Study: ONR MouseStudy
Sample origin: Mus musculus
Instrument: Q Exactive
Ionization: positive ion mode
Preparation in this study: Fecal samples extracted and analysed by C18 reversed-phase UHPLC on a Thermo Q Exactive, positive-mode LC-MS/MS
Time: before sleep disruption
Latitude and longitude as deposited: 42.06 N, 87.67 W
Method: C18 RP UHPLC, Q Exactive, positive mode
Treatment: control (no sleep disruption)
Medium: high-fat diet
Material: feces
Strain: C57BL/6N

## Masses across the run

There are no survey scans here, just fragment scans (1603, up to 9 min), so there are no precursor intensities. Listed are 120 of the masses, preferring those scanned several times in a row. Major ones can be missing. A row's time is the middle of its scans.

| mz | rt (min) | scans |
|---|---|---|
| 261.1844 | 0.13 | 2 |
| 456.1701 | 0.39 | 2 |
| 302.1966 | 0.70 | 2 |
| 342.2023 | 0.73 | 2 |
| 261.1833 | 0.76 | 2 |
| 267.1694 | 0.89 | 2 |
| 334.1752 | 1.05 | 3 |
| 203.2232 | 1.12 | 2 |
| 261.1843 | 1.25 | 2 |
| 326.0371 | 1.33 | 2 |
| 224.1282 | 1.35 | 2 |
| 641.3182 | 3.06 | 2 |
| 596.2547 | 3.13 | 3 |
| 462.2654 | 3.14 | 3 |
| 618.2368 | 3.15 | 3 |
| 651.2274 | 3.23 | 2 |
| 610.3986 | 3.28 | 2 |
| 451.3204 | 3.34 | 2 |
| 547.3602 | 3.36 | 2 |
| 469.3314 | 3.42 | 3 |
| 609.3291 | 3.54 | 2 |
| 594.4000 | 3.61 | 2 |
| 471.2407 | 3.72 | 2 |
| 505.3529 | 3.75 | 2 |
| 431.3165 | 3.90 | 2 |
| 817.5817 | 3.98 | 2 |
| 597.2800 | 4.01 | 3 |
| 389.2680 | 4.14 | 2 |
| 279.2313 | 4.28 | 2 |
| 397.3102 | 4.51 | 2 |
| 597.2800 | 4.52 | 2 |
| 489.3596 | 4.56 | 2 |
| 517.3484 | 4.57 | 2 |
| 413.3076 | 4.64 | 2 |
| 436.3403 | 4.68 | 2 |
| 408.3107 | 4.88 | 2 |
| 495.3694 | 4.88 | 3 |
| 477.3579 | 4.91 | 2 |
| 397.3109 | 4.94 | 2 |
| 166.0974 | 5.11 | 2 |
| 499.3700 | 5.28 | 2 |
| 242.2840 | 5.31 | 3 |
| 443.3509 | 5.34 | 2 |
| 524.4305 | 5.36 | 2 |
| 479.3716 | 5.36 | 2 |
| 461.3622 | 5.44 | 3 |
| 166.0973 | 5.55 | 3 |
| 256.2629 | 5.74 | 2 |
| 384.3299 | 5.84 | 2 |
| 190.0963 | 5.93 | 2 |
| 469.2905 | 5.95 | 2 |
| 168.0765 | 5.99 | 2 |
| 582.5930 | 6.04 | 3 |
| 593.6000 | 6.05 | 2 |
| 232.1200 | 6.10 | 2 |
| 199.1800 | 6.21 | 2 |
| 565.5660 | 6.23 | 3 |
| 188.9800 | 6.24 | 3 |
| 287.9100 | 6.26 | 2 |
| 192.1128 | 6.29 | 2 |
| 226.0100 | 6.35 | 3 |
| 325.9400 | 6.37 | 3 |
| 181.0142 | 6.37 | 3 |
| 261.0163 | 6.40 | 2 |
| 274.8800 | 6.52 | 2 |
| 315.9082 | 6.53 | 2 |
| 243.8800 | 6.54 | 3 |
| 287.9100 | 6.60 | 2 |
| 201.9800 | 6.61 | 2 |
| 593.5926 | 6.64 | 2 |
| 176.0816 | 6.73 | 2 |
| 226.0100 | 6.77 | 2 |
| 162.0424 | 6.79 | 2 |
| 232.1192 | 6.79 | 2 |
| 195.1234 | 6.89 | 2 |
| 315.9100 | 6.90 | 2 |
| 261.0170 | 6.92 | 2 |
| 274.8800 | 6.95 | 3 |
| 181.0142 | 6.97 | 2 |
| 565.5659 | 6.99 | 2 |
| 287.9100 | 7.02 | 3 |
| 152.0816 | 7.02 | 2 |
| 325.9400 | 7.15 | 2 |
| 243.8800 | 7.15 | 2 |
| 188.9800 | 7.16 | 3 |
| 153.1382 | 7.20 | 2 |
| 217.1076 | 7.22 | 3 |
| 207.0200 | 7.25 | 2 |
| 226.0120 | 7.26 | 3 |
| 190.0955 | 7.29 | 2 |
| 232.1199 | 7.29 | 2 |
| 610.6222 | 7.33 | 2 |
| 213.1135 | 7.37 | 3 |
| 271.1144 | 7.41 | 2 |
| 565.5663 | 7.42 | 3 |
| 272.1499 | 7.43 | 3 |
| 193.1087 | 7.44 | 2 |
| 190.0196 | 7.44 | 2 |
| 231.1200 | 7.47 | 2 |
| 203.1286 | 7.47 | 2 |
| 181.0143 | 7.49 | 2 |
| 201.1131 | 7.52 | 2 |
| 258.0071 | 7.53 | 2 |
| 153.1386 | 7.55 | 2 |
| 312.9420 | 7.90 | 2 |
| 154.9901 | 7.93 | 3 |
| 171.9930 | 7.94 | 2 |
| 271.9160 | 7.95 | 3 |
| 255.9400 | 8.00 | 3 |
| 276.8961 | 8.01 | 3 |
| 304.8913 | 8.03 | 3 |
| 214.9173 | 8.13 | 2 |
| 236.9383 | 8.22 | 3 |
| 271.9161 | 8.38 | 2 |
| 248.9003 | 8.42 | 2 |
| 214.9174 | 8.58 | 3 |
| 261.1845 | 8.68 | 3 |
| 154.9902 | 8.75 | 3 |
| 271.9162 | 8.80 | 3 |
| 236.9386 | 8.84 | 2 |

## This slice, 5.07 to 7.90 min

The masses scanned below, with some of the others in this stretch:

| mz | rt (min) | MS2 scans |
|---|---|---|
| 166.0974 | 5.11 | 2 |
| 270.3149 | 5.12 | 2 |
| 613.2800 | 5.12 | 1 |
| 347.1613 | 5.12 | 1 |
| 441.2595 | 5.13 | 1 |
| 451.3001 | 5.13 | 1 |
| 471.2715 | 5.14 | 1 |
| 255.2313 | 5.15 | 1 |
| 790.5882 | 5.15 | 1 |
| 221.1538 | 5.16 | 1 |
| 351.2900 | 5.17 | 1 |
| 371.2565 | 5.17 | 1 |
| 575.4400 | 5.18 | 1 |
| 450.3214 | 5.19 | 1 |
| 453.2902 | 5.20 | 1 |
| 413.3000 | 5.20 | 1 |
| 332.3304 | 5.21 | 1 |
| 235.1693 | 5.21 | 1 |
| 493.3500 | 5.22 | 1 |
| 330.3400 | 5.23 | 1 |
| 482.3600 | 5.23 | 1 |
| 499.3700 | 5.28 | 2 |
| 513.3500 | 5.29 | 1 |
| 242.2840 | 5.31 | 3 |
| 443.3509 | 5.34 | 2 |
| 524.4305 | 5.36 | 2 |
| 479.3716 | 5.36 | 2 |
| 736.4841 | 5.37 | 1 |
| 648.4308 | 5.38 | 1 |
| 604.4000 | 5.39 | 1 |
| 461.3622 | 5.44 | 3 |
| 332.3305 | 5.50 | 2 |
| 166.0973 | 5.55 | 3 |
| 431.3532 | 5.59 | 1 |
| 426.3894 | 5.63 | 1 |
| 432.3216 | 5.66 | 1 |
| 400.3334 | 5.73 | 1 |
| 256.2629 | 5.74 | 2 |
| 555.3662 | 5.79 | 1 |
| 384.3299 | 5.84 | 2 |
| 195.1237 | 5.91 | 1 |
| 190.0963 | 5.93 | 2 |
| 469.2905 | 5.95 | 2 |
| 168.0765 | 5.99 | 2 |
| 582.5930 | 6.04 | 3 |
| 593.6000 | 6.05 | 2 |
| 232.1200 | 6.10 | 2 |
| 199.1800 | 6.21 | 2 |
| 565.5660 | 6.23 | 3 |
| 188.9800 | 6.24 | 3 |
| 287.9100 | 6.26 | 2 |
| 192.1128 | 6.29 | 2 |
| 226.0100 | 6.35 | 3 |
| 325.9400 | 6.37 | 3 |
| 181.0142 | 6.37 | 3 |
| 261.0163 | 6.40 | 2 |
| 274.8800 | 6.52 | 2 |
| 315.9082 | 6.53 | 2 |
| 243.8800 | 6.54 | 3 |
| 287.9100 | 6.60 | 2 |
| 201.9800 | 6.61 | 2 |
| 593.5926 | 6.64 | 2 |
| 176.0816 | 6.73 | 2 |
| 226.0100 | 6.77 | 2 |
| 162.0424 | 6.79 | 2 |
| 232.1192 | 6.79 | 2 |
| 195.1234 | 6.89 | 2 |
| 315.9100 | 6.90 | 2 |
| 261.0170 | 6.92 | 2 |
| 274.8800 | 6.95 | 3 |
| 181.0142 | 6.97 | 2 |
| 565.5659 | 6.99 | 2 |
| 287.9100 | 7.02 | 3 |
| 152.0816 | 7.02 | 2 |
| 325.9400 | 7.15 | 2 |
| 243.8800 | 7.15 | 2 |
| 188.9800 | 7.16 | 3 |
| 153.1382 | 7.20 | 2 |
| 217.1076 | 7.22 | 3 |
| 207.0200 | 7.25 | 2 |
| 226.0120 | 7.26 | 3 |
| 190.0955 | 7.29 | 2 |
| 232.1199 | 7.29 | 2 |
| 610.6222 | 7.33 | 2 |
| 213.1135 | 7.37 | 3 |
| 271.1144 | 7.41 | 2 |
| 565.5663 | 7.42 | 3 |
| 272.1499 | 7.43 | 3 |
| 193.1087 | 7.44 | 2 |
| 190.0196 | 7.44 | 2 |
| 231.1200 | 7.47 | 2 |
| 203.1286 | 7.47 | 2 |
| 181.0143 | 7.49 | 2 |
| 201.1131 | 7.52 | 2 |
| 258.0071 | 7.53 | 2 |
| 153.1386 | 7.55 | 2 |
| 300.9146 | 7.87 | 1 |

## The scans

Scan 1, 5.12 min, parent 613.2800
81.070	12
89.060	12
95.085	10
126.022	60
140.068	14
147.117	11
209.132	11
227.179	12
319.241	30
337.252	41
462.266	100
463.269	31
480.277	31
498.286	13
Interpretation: [M+NH4]+ of C26H45NO10S2; a weak lead is 3-Sulfocholyltaurine, CC(CCC(=O)NCCS(=O)(=O)O)C1CCC2C3C(O)CC4CC(OS(=O)(=O)O)CCC4(C)C3CC(O)C12C or something close to it. Estimated probability 0.52. Likely class: Steroids and steroid derivatives.
Fragment ions:
  m/z 480.277 C22H42NO10+
  m/z 462.266 C22H40NO9+
  m/z 227.179 C17H23+
  m/z 147.117 C11H15+
  m/z 126.022 C2H8NO3S+
  m/z 95.085 C7H11+
  m/z 89.060 C4H9O2+
  m/z 81.070 C6H9+
Chance of each structure for C26H45NO10S2 [M+NH4]+:
  3-Sulfocholyltaurine, CC(CCC(=O)NCCS(=O)(=O)O)C1CCC2C3C(O)CC4CC(OS(=O)(=O)O)CCC4(C)C3CC(O)C12C 0.27
  CC(CCC(=O)NCCS(=O)(=O)O)C1CCC2C3C(OS(=O)(=O)O)CC4CC(O)CCC4(C)C3CC(O)C12C 0.14
  CC(CCC(=O)NCCS(=O)(=O)O)C1CCC2C3C(O)CC4CC(O)CCC4(C)C3CC(OS(=O)(=O)O)C12C (in silico) 0.03
  something else 0.56

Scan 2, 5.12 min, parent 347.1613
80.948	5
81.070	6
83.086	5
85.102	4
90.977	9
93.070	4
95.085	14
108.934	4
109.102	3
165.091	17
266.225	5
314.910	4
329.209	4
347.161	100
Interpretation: Ion formula probably C15H27N2O5S+. This spectrum alone may not be enough to confirm it. Estimated probability 0.62.
Fragment ions:
  m/z 347.161 C15H27N2O5S+ precursor
  m/z 165.091 C10H13O2+
  m/z 109.102 C8H13+
  m/z 95.085 C7H11+
  m/z 93.070 C7H9+
  m/z 85.102 C6H13+
  m/z 83.086 C6H11+
  m/z 81.070 C6H9+

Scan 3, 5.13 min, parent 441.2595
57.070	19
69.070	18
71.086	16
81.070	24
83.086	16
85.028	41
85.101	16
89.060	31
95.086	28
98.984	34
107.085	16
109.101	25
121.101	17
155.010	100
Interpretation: Tentatively the lipid LPG O-14:1 (C20H41O8P, [M+H]+). This scan alone may not settle the call. Estimated probability 0.65.
Fragment ions:
  m/z 155.010 C3H8O5P+
  m/z 121.101 C9H13+
  m/z 109.101 C8H13+
  m/z 107.085 C8H11+
  m/z 98.984 H4O4P+
  m/z 95.086 C7H11+
  m/z 89.060 C4H9O2+
  m/z 85.101 C6H13+
  m/z 85.028 C4H5O2+
  m/z 83.086 C6H11+
  m/z 81.070 C6H9+
  m/z 71.086 C5H11+
  m/z 69.070 C5H9+
  m/z 57.070 C4H9+

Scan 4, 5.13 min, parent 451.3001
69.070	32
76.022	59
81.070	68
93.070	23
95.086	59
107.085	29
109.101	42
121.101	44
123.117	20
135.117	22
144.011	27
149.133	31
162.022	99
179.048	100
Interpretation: Ion formula probably C25H43N2O3S+. Estimated probability 0.79. Likely class: Carboxylic acids and derivatives.
Fragment ions:
  m/z 162.022 C5H8NO3S+
  m/z 149.133 C11H17+
  m/z 144.011 C5H6NO2S+
  m/z 135.117 C10H15+
  m/z 123.117 C9H15+
  m/z 121.101 C9H13+
  m/z 109.101 C8H13+
  m/z 107.085 C8H11+
  m/z 95.086 C7H11+
  m/z 93.070 C7H9+
  m/z 81.070 C6H9+
  m/z 76.022 C2H6NS+
  m/z 69.070 C5H9+

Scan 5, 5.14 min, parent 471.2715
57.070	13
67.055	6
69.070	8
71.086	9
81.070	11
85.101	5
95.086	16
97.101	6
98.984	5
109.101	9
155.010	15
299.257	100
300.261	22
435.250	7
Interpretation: [M+H]+ of LPG 15:0, C21H43O9P. Estimated probability 0.91.
Fragment ions:
  m/z 435.250 C21H40O7P+ (loss of 2 H2O)
  m/z 299.257 C18H35O3+
  m/z 155.010 C3H8O5P+
  m/z 109.101 C8H13+
  m/z 98.984 H4O4P+
  m/z 97.101 C7H13+
  m/z 95.086 C7H11+
  m/z 85.101 C6H13+
  m/z 81.070 C6H9+
  m/z 71.086 C5H11+
  m/z 69.070 C5H9+
  m/z 67.055 C5H7+
  m/z 57.070 C4H9+

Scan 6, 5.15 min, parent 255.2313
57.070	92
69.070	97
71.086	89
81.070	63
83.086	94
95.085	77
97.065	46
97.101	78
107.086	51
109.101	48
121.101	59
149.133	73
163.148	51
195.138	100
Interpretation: Composition C16H31O2+; not identified further. Estimated probability 1.00. Likely class: Fatty Acyls.
Fragment ions:
  m/z 121.101 C9H13+
  m/z 109.101 C8H13+
  m/z 107.086 C8H11+
  m/z 97.101 C7H13+
  m/z 97.065 C6H9O+
  m/z 95.085 C7H11+
  m/z 83.086 C6H11+
  m/z 81.070 C6H9+
  m/z 71.086 C5H11+
  m/z 69.070 C5H9+
  m/z 57.070 C4H9+

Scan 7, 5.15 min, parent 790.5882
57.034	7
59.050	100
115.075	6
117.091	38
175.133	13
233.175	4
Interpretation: [M+NH4]+ of C39H80O14, probably CC(O)COC(C)COC(C)COC(C)COC(C)COC(C)COC(C)COC(C)COC(C)COC(C)COC(C)COC(C)COC(C)CO. Estimated probability 0.77. Likely class: Organooxygen compounds.
Fragment ions:
  m/z 233.175 C12H25O4+
  m/z 175.133 C9H19O3+
  m/z 117.091 C6H13O2+
  m/z 115.075 C6H11O2+
  m/z 59.050 C3H7O+
  m/z 57.034 C3H5O+
Chance of each structure for C39H80O14 [M+NH4]+:
  CC(O)COC(C)COC(C)COC(C)COC(C)COC(C)COC(C)COC(C)COC(C)COC(C)COC(C)COC(C)COC(C)CO 0.77
  something else 0.23

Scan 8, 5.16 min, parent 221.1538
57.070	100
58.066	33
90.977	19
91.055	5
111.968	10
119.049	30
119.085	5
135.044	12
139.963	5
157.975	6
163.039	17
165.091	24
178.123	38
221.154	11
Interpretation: [M+H]+ of C14H20O2, probably 2,6-Di-tert-butyl-1,4-benzoquinone, CC(C)(C)C1=CC(=O)C=C(C(C)(C)C)C1=O. Estimated probability 0.81.
Fragment ions:
  m/z 221.154 C14H21O2+ precursor
  m/z 165.091 C10H13O2+ from *C1=CC(=O)C=C(C(C)(C)C)C1=O
  m/z 135.044 C8H7O2+ (loss of C6H14)
  m/z 119.085 C9H11+
  m/z 119.049 C8H7O+
  m/z 91.055 C7H7+
  m/z 57.070 C4H9+ from *C(C)(C)C
Chance of each structure for C14H20O2 [M+H]+:
  2,6-Di-tert-butyl-1,4-benzoquinone, CC(C)(C)C1=CC(=O)C=C(C(C)(C)C)C1=O 0.81
  CC(C)(C)C1=CC(=O)C(C(C)(C)C)=CC1=O 0.07
  something else 0.12

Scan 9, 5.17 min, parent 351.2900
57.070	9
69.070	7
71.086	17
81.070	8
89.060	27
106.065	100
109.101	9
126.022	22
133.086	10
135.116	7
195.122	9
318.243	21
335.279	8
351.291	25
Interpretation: Small ions: 135.116 C10H15+, 109.101 C8H13+, 106.065 C7H8N+, 89.060 C4H9O2+, 81.070 C6H9+, 71.086 C5H11+, 69.070 C5H9+, 57.070 C4H9+.

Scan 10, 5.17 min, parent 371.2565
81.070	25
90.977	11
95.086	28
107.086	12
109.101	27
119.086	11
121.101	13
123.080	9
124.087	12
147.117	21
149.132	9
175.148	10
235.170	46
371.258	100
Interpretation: [M+H]+ of C24H34O3; best candidate, uncertain: 3-oxochola-4,6-dien-24-oate, CC(CCC(=O)O)C1CCC2C3C=CC4=CC(=O)CCC4(C)C3CCC12C. Estimated probability 0.56. Likely class: Steroids and steroid derivatives.
Fragment ions:
  m/z 371.258 C24H35O3+ precursor
  m/z 235.170 C15H23O2+
  m/z 175.148 C13H19+
  m/z 149.132 C11H17+
  m/z 147.117 C11H15+
  m/z 123.080 C8H11O+
  m/z 121.101 C9H13+
  m/z 119.086 C9H11+
  m/z 109.101 C8H13+
  m/z 107.086 C8H11+
  m/z 95.086 C7H11+
  m/z 81.070 C6H9+
Chance of each structure for C24H34O3 [M+H]+:
  3-oxochola-4,6-dien-24-oate, CC(CCC(=O)O)C1CCC2C3C=CC4=CC(=O)CCC4(C)C3CCC12C 0.56
  CC(CC(=O)O)C1CCC2C3C=CC4=CC(=O)CC(C)C4(C)C3CCC12C 0.09
  CC(CCC(=O)O)C1CCC2C3C=CC4=CCCC(=O)C4(C)C3CCC12C 0.07
  CC(=O)OCC(C)C1CCC2C3C=CC4=CC(=O)CCC4(C)C3CCC12C 0.05
  something else 0.23

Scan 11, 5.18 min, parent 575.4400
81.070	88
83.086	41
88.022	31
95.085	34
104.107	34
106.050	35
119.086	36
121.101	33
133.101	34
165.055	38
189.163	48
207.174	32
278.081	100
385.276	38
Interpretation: Small ions: 133.101 C10H13+, 121.101 C9H13+, 119.086 C9H11+, 106.050 C3H8NO3+, 104.107 C5H14NO+, 95.085 C7H11+, 83.086 C6H11+, 81.070 C6H9+.

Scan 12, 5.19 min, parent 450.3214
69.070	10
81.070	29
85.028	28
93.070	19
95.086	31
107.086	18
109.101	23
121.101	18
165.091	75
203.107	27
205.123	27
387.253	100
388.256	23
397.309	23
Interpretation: Composition C26H44NO5+; not identified further. Estimated probability 0.98.
Fragment ions:
  m/z 387.253 C24H35O4+
  m/z 205.123 C13H17O2+
  m/z 203.107 C13H15O2+
  m/z 165.091 C10H13O2+
  m/z 121.101 C9H13+
  m/z 109.101 C8H13+
  m/z 107.086 C8H11+
  m/z 95.086 C7H11+
  m/z 93.070 C7H9+
  m/z 85.028 C4H5O2+
  m/z 81.070 C6H9+
  m/z 69.070 C5H9+

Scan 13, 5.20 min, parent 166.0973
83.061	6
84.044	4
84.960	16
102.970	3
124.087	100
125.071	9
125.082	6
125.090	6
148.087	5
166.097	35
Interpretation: Likely formula C8H11N3O ([M+H]+, ion C8H12N3O+). Estimated probability 0.87.
Fragment ions:
  m/z 166.097 C8H12N3O+ precursor
  m/z 148.087 C8H10N3+ (loss of H2O)
  m/z 125.071 C6H9N2O+ (loss of C2H3N)
  m/z 124.087 C6H10N3+ (loss of C2H2O)
  m/z 83.061 C4H7N2+ (loss of C4H5NO)
Chance of each structure for C8H11N3O [M+H]+:
  N-(2,4-diaminophenyl)acetamide, CC(=O)Nc1ccc(N)cc1N 0.08
  CC(=O)Nc1cnc(C)nc1C (in silico) 0.05
  N-(2,5-dimethylpyrimidin-4-yl)acetamide, CC(=O)Nc1nc(C)ncc1C (in silico) 0.03
  something else 0.84

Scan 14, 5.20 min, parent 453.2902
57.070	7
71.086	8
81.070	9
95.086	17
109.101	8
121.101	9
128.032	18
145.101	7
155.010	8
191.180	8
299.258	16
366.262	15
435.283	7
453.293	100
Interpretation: Small ions: 145.101 C11H13+, 121.101 C9H13+, 109.101 C8H13+, 95.086 C7H11+, 81.070 C6H9+, 71.086 C5H11+, 57.070 C4H9+.

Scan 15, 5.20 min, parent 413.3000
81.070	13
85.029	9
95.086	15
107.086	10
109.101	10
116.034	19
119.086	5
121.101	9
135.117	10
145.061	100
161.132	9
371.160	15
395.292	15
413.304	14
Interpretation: Ion formula probably C22H41N2O5+. Another ion of the same compound would help confirm this. Estimated probability 0.57.
Fragment ions:
  m/z 413.304 C22H41N2O5+ precursor
  m/z 395.292 C22H39N2O4+ (loss of H2O)
  m/z 161.132 C12H17+
  m/z 145.061 C5H9N2O3+
  m/z 135.117 C10H15+
  m/z 121.101 C9H13+
  m/z 119.086 C9H11+
  m/z 116.034 C4H6NO3+
  m/z 109.101 C8H13+
  m/z 107.086 C8H11+
  m/z 95.086 C7H11+
  m/z 85.029 C4H5O2+
  m/z 81.070 C6H9+

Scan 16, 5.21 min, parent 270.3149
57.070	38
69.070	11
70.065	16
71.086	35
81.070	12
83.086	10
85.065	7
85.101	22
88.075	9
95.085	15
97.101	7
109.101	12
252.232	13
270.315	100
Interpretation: Composition C18H40N+; not identified further. Estimated probability 1.00.
Fragment ions:
  m/z 270.315 C18H40N+ precursor
  m/z 97.101 C7H13+
  m/z 85.101 C6H13+
  m/z 83.086 C6H11+
  m/z 71.086 C5H11+
  m/z 69.070 C5H9+
  m/z 57.070 C4H9+
Chance of each structure for C18H39N [M+H]+:
  Octadecylamine, CCCCCCCCCCCCCCCCCCN 0.20
  something else 0.80

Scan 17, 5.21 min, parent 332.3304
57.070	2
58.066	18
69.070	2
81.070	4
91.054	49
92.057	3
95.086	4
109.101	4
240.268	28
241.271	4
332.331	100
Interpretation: [M]+ of C23H42N; probably Benzyl-dimethyl-tetradecylammonium, CCCCCCCCCCCCCC[N+](C)(C)Cc1ccccc1 or a near isomer. Estimated probability 0.80. Likely class: Benzene and substituted derivatives.
Fragment ions:
  m/z 332.331 C23H42N+ precursor
  m/z 240.268 C16H34N+ (loss of C7H8)
  m/z 109.101 C8H13+
  m/z 95.086 C7H11+
  m/z 91.054 C7H7+
  m/z 81.070 C6H9+
  m/z 58.066 C3H8N+

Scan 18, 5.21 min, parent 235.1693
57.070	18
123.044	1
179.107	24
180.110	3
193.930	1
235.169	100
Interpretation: [M+H]+ of C15H22O2, probably 3,5-Ditert-butyl-4-hydroxybenzaldehyde, CC(C)(C)c1cc(C=O)cc(C(C)(C)C)c1O. Estimated probability 0.88.
Fragment ions:
  m/z 235.169 C15H23O2+ precursor
  m/z 179.107 C11H15O2+ from *c1cc(C=O)cc(C(C)(C)C)c1O
  m/z 123.044 C7H7O2+
  m/z 57.070 C4H9+ from *C(C)(C)C
Chance of each structure for C15H22O2 [M+H]+:
  3,5-Ditert-butyl-4-hydroxybenzaldehyde, CC(C)(C)c1cc(C=O)cc(C(C)(C)C)c1O 0.88
  3,5-Di-tert-butylsalicylaldehyde, CC(C)(C)c1cc(C=O)c(O)c(C(C)(C)C)c1 0.06
  something else 0.06

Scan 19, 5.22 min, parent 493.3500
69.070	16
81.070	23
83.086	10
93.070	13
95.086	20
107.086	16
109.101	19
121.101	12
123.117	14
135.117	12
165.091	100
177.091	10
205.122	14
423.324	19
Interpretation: Ion formula probably C29H49O6+. Another ion of the same compound would help confirm this. Estimated probability 0.59.
Fragment ions:
  m/z 205.122 C13H17O2+
  m/z 177.091 C11H13O2+
  m/z 165.091 C10H13O2+
  m/z 135.117 C10H15+
  m/z 123.117 C9H15+
  m/z 121.101 C9H13+
  m/z 109.101 C8H13+
  m/z 107.086 C8H11+
  m/z 95.086 C7H11+
  m/z 93.070 C7H9+
  m/z 83.086 C6H11+
  m/z 81.070 C6H9+
  m/z 69.070 C5H9+

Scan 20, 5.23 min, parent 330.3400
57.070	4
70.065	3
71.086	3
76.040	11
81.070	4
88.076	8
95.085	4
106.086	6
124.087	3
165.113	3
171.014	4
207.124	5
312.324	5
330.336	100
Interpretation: Small ions: 106.086 C4H12NO2+, 95.085 C7H11+, 88.076 C4H10NO+, 81.070 C6H9+, 76.040 C2H6NO2+, 71.086 C5H11+, 70.065 C4H8N+, 57.070 C4H9+.

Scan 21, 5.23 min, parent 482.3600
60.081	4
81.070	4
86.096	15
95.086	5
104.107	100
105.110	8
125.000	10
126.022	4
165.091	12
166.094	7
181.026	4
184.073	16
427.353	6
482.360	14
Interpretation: Level 3: C24H52NO6P | [M+H]+ | LPC O-16:0 or isomer.
Fragment ions:
  m/z 482.360 C24H53NO6P+ precursor
  m/z 184.073 C5H15NO4P+
  m/z 125.000 C2H6O4P+
  m/z 104.107 C5H14NO+
  m/z 86.096 C5H12N+
  m/z 60.081 C3H10N+

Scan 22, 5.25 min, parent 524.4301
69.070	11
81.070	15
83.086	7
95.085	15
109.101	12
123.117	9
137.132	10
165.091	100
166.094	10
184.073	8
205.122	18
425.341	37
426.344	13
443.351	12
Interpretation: Likely formula C31H54O5 ([M+NH4]+, ion C31H58NO5+). Estimated probability 0.80.
Fragment ions:
  m/z 443.351 C29H47O3+
  m/z 425.341 C29H45O2+
  m/z 205.122 C13H17O2+
  m/z 165.091 C10H13O2+
  m/z 137.132 C10H17+
  m/z 123.117 C9H15+
  m/z 109.101 C8H13+
  m/z 95.085 C7H11+
  m/z 83.086 C6H11+
  m/z 81.070 C6H9+
  m/z 69.070 C5H9+

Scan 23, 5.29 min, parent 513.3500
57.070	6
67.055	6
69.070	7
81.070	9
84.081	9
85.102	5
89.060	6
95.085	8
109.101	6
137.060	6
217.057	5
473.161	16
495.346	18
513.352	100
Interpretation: Small ions: 109.101 C8H13+, 95.085 C7H11+, 89.060 C4H9O2+, 85.102 C6H13+, 84.081 C5H10N+, 81.070 C6H9+, 69.070 C5H9+, 67.055 C5H7+, 57.070 C4H9+.

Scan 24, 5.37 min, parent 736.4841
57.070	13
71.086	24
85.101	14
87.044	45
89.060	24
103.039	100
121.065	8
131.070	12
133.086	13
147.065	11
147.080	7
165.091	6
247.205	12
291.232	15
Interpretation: Likely formula C37H66O13 ([M+NH4]+, ion C37H70NO13+). Estimated probability 1.00. Likely class: Phenol ethers.
Fragment ions:
  m/z 291.232 C19H31O2+
  m/z 247.205 C17H27O+
  m/z 165.091 C10H13O2+
  m/z 147.080 C10H11O+
  m/z 147.065 C6H11O4+
  m/z 133.086 C6H13O3+
  m/z 131.070 C6H11O3+
  m/z 121.065 C8H9O+
  m/z 103.039 C4H7O3+
  m/z 89.060 C4H9O2+
  m/z 87.044 C4H7O2+
  m/z 85.101 C6H13+
  m/z 71.086 C5H11+
  m/z 57.070 C4H9+
Chance of each structure for C37H66O13 [M+NH4]+:
  CCCCCCCCCc1ccc(OCCOCCOCCOCCOCCOCCOCCOCCOCCOCCOCC(=O)O)cc1 0.45
  CCC(C)CCC(CC)c1ccc(OCCOCCOCCOCCOCCOCCOCCOCCOCCOCCOCC(=O)O)cc1 0.07
  something else 0.48

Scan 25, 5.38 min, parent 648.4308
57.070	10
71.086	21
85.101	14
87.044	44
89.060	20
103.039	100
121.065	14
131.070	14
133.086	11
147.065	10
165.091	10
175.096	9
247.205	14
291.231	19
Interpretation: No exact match. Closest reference: Nonoxynol-9, CCCCCCCCCc1ccc(OCCOCCOCCOCCOCCOCCOCCOCCOCCO)cc1 ([M+NH4]+ 634.4525), shifted by +13.9793 (+O -H2). 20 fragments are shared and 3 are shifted. So [M+NH4]+ of C33H58O11. Most simply CH2 oxidized to a carbonyl, position undetermined. The link is tentative.
Fragment ions:
  m/z 291.231 C19H31O2+
  m/z 247.205 C17H27O+
  m/z 175.096 C8H15O4+
  m/z 165.091 C10H13O2+
  m/z 147.065 C6H11O4+
  m/z 133.086 C6H13O3+
  m/z 131.070 C6H11O3+
  m/z 121.065 C8H9O+
  m/z 103.039 C4H7O3+
  m/z 89.060 C4H9O2+
  m/z 87.044 C4H7O2+
  m/z 85.101 C6H13+
  m/z 71.086 C5H11+
  m/z 57.070 C4H9+

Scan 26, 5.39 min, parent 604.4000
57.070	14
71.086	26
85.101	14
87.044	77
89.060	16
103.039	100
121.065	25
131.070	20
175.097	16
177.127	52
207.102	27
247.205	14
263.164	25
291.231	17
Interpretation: Likely formula C31H54O10 ([M+NH4]+, ion C31H58NO10+). Estimated probability 0.98.
Fragment ions:
  m/z 291.231 C19H31O2+
  m/z 263.164 C16H23O3+
  m/z 247.205 C17H27O+
  m/z 207.102 C12H15O3+
  m/z 177.127 C12H17O+
  m/z 175.097 C8H15O4+
  m/z 131.070 C6H11O3+
  m/z 121.065 C8H9O+
  m/z 103.039 C4H7O3+
  m/z 89.060 C4H9O2+
  m/z 87.044 C4H7O2+
  m/z 85.101 C6H13+
  m/z 71.086 C5H11+
  m/z 57.070 C4H9+

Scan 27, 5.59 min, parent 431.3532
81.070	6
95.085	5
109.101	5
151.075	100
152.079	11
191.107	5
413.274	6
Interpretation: Composition C28H47O3+; not identified further. Estimated probability 1.00. Likely class: Prenol lipids.
Fragment ions:
  m/z 191.107 C12H15O2+
  m/z 151.075 C9H11O2+
  m/z 109.101 C8H13+
  m/z 95.085 C7H11+
  m/z 81.070 C6H9+

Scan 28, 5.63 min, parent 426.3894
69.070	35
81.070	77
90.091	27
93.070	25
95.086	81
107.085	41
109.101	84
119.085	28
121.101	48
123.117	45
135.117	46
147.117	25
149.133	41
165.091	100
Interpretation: Small ions: 149.133 C11H17+, 147.117 C11H15+, 135.117 C10H15+, 123.117 C9H15+, 121.101 C9H13+, 119.085 C9H11+, 109.101 C8H13+, 107.085 C8H11+, 95.086 C7H11+, 93.070 C7H9+, 90.091 C4H12NO+, 81.070 C6H9+, 69.070 C5H9+.

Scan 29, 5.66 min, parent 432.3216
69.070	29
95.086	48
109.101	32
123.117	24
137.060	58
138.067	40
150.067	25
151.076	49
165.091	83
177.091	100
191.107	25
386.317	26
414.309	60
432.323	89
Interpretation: Best formula C25H41N3O3 as [M+H]+; not identified further.
Fragment ions:
  m/z 432.323 C25H42N3O3+ precursor
  m/z 414.309 C25H40N3O2+ (loss of H2O)
  m/z 386.317 C24H40N3O+ (loss of CH2O2)
  m/z 191.107 C12H15O2+
  m/z 177.091 C11H13O2+
  m/z 165.091 C10H13O2+
  m/z 151.076 C9H11O2+
  m/z 150.067 C7H8N3O+
  m/z 138.067 C8H10O2+•
  m/z 137.060 C8H9O2+
  m/z 123.117 C9H15+
  m/z 109.101 C8H13+
  m/z 95.086 C7H11+
  m/z 69.070 C5H9+

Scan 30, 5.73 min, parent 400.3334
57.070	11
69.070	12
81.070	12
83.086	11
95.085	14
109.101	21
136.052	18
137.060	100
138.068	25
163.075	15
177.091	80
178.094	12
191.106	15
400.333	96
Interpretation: Precursor ion composition C27H44O2+; no structure assigned.
Fragment ions:
  m/z 400.333 C27H44O2+ precursor
  m/z 191.106 C12H15O2+
  m/z 177.091 C11H13O2+
  m/z 163.075 C10H11O2+
  m/z 138.068 C8H10O2+•
  m/z 137.060 C8H9O2+
  m/z 136.052 C8H8O2+•
  m/z 109.101 C8H13+
  m/z 95.085 C7H11+
  m/z 83.086 C6H11+
  m/z 81.070 C6H9+
  m/z 69.070 C5H9+
  m/z 57.070 C4H9+

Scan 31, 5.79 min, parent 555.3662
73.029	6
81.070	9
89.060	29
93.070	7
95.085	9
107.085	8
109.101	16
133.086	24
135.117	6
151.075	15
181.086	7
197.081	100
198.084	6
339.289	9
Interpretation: Small ions: 135.117 C10H15+, 109.101 C8H13+, 107.085 C8H11+, 95.085 C7H11+, 93.070 C7H9+, 89.060 C4H9O2+, 81.070 C6H9+, 73.029 C3H5O2+.

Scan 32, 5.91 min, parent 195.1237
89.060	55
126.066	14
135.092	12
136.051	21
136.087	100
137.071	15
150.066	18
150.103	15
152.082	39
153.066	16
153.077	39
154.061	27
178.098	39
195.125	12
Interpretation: Composition C9H15N4O+; not identified further. Another ion of the same compound would help confirm this. Estimated probability 0.90.
Fragment ions:
  m/z 195.125 C9H15N4O+ precursor
  m/z 178.098 C9H12N3O+ (loss of NH3)
  m/z 153.077 C6H9N4O+ (loss of C3H6)
  m/z 152.082 C7H10N3O+ (loss of C2H5N)
  m/z 150.103 C8H12N3+ (loss of CH3NO)
  m/z 150.066 C7H8N3O+ (loss of C2H7N)
  m/z 137.071 C7H9N2O+ (loss of C2H6N2)
  m/z 136.087 C7H10N3+ (loss of C2H5NO)
  m/z 136.051 C6H6N3O+ (loss of C3H9N)
  m/z 135.092 C8H11N2+ (loss of CH4N2O)
  m/z 126.066 C5H8N3O+ (loss of C4H7N)

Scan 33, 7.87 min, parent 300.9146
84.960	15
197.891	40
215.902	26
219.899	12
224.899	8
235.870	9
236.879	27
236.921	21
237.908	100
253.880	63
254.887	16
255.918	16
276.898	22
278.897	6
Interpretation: Likely inorganic or metal-containing ion. Estimated probability 0.80.

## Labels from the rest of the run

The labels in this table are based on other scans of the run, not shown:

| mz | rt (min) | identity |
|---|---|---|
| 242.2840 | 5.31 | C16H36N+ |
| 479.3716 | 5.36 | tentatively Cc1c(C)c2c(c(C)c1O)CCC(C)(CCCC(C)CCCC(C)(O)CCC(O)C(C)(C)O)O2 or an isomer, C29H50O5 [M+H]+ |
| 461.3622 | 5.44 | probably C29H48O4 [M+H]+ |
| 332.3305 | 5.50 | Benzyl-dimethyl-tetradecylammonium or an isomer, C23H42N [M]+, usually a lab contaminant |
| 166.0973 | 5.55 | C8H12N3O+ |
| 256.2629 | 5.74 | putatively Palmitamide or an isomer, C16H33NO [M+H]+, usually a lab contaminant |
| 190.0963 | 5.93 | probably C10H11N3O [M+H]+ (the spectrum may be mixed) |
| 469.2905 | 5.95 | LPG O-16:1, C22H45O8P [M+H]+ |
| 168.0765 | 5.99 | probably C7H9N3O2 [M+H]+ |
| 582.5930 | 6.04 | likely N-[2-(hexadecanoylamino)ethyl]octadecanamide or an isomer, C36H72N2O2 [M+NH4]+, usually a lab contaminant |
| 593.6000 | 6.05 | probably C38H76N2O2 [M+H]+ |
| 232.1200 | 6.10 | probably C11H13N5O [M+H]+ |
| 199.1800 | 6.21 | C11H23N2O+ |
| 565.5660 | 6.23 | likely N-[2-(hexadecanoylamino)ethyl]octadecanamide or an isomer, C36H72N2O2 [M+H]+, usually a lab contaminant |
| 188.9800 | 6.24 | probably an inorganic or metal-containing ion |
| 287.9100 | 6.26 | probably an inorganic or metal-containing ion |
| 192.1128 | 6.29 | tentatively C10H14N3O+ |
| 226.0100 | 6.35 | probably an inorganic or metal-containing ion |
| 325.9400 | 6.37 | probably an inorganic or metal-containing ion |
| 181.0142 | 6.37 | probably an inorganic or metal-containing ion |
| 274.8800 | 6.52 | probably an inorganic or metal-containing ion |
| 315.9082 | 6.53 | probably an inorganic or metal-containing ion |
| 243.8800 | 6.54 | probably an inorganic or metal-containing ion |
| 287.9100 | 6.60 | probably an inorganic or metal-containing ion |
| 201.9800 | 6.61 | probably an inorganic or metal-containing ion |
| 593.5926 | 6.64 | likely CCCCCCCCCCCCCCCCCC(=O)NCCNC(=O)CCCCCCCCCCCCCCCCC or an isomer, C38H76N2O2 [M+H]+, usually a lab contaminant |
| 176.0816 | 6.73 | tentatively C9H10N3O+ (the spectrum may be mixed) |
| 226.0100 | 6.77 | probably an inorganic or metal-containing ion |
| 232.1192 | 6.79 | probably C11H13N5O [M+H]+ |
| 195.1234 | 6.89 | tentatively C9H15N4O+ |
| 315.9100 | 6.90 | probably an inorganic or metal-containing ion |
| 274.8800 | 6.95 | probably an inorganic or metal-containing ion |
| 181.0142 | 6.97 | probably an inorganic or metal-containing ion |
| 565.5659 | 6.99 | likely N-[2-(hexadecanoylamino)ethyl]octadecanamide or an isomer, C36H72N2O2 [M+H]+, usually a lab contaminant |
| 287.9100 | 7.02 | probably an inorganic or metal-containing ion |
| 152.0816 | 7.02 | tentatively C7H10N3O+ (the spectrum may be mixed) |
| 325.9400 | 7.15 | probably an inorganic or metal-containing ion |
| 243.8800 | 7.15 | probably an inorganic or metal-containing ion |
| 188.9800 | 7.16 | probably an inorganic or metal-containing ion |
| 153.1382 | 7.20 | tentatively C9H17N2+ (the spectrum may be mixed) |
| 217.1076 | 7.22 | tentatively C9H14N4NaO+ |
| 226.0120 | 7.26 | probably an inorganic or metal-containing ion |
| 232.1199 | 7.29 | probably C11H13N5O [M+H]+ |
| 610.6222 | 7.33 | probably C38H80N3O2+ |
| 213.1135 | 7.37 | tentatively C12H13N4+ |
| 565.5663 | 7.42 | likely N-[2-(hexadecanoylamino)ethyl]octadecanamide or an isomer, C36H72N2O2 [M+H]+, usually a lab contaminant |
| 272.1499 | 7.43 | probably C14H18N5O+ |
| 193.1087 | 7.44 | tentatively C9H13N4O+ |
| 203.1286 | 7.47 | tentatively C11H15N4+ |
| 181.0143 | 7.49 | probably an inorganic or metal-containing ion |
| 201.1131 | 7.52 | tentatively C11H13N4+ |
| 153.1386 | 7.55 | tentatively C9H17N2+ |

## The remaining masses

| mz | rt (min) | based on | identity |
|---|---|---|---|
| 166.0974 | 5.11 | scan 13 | probably C8H11N3O [M+H]+ |
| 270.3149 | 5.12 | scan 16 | C18H40N+ |
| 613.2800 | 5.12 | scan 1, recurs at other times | tentatively 3-Sulfocholyltaurine or an isomer, C26H45NO10S2 [M+NH4]+ (perhaps background, or a peak's tail) |
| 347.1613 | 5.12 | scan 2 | tentatively C15H27N2O5S+ |
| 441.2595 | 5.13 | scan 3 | tentatively LPG O-14:1, C20H41O8P [M+H]+ |
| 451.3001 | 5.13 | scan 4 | tentatively C25H43N2O3S+ |
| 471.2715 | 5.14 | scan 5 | LPG 15:0, C21H43O9P [M+H]+ |
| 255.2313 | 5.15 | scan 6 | C16H31O2+ |
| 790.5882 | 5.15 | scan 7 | likely CC(O)COC(C)COC(C)COC(C)COC(C)COC(C)COC(C)COC(C)COC(C)COC(C)COC(C)COC(C)COC(C)CO, C39H80O14 [M+NH4]+, usually a lab contaminant |
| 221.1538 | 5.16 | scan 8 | likely 2,6-Di-tert-butyl-1,4-benzoquinone, C14H20O2 [M+H]+, usually a lab contaminant |
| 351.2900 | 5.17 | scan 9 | no label |
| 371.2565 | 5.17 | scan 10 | tentatively 3-oxochola-4,6-dien-24-oate, C24H34O3 [M+H]+ |
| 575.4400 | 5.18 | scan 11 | no label |
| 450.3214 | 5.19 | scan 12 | C26H44NO5+ |
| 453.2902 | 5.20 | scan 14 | no label |
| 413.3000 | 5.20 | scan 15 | tentatively C22H41N2O5+ |
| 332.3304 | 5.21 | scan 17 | likely Benzyl-dimethyl-tetradecylammonium or an isomer, C23H42N [M]+, usually a lab contaminant |
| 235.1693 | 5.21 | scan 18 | likely 3,5-Ditert-butyl-4-hydroxybenzaldehyde, C15H22O2 [M+H]+, usually a lab contaminant |
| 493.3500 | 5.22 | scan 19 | tentatively C29H49O6+ |
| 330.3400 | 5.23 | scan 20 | no label |
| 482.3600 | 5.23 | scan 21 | tentatively LPC O-16:0 or an isomer, C24H52NO6P [M+H]+ |
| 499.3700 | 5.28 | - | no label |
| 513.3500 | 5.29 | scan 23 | no label |
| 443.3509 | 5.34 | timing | probably [M+H-2H2O]+ of the molecule that gives 479.3716 (C29H50O5) |
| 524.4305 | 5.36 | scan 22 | probably C31H54O5 [M+NH4]+ |
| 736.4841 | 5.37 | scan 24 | probably C37H66O13 [M+NH4]+ |
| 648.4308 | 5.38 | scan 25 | probably C33H58O11 [M+NH4]+ |
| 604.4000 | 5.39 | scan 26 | probably C31H54O10 [M+NH4]+ |
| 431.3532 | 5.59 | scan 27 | C28H47O3+ |
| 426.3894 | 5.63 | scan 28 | no label |
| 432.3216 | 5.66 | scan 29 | probably C25H41N3O3 [M+H]+ |
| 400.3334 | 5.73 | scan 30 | C27H44O2+ |
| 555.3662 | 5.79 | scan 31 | no label |
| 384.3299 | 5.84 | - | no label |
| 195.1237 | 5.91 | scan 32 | probably C9H15N4O+ |
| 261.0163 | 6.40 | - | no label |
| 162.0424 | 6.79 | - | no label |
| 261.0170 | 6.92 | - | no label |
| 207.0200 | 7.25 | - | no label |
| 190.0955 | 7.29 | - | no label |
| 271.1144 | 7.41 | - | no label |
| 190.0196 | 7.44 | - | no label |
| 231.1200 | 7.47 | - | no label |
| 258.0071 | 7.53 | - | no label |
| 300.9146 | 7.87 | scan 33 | probably an inorganic or metal-containing ion |

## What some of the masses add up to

- At 5.36 min, 2 masses probably come from one molecule, tentatively Cc1c(C)c2c(c(C)c1O)CCC(C)(CCCC(C)CCCC(C)(O)CCC(O)C(C)(C)O)O2 or an isomer (C29H50O5): 479.3716 [M+H]+ and 443.3509 [M+H-2H2O]+.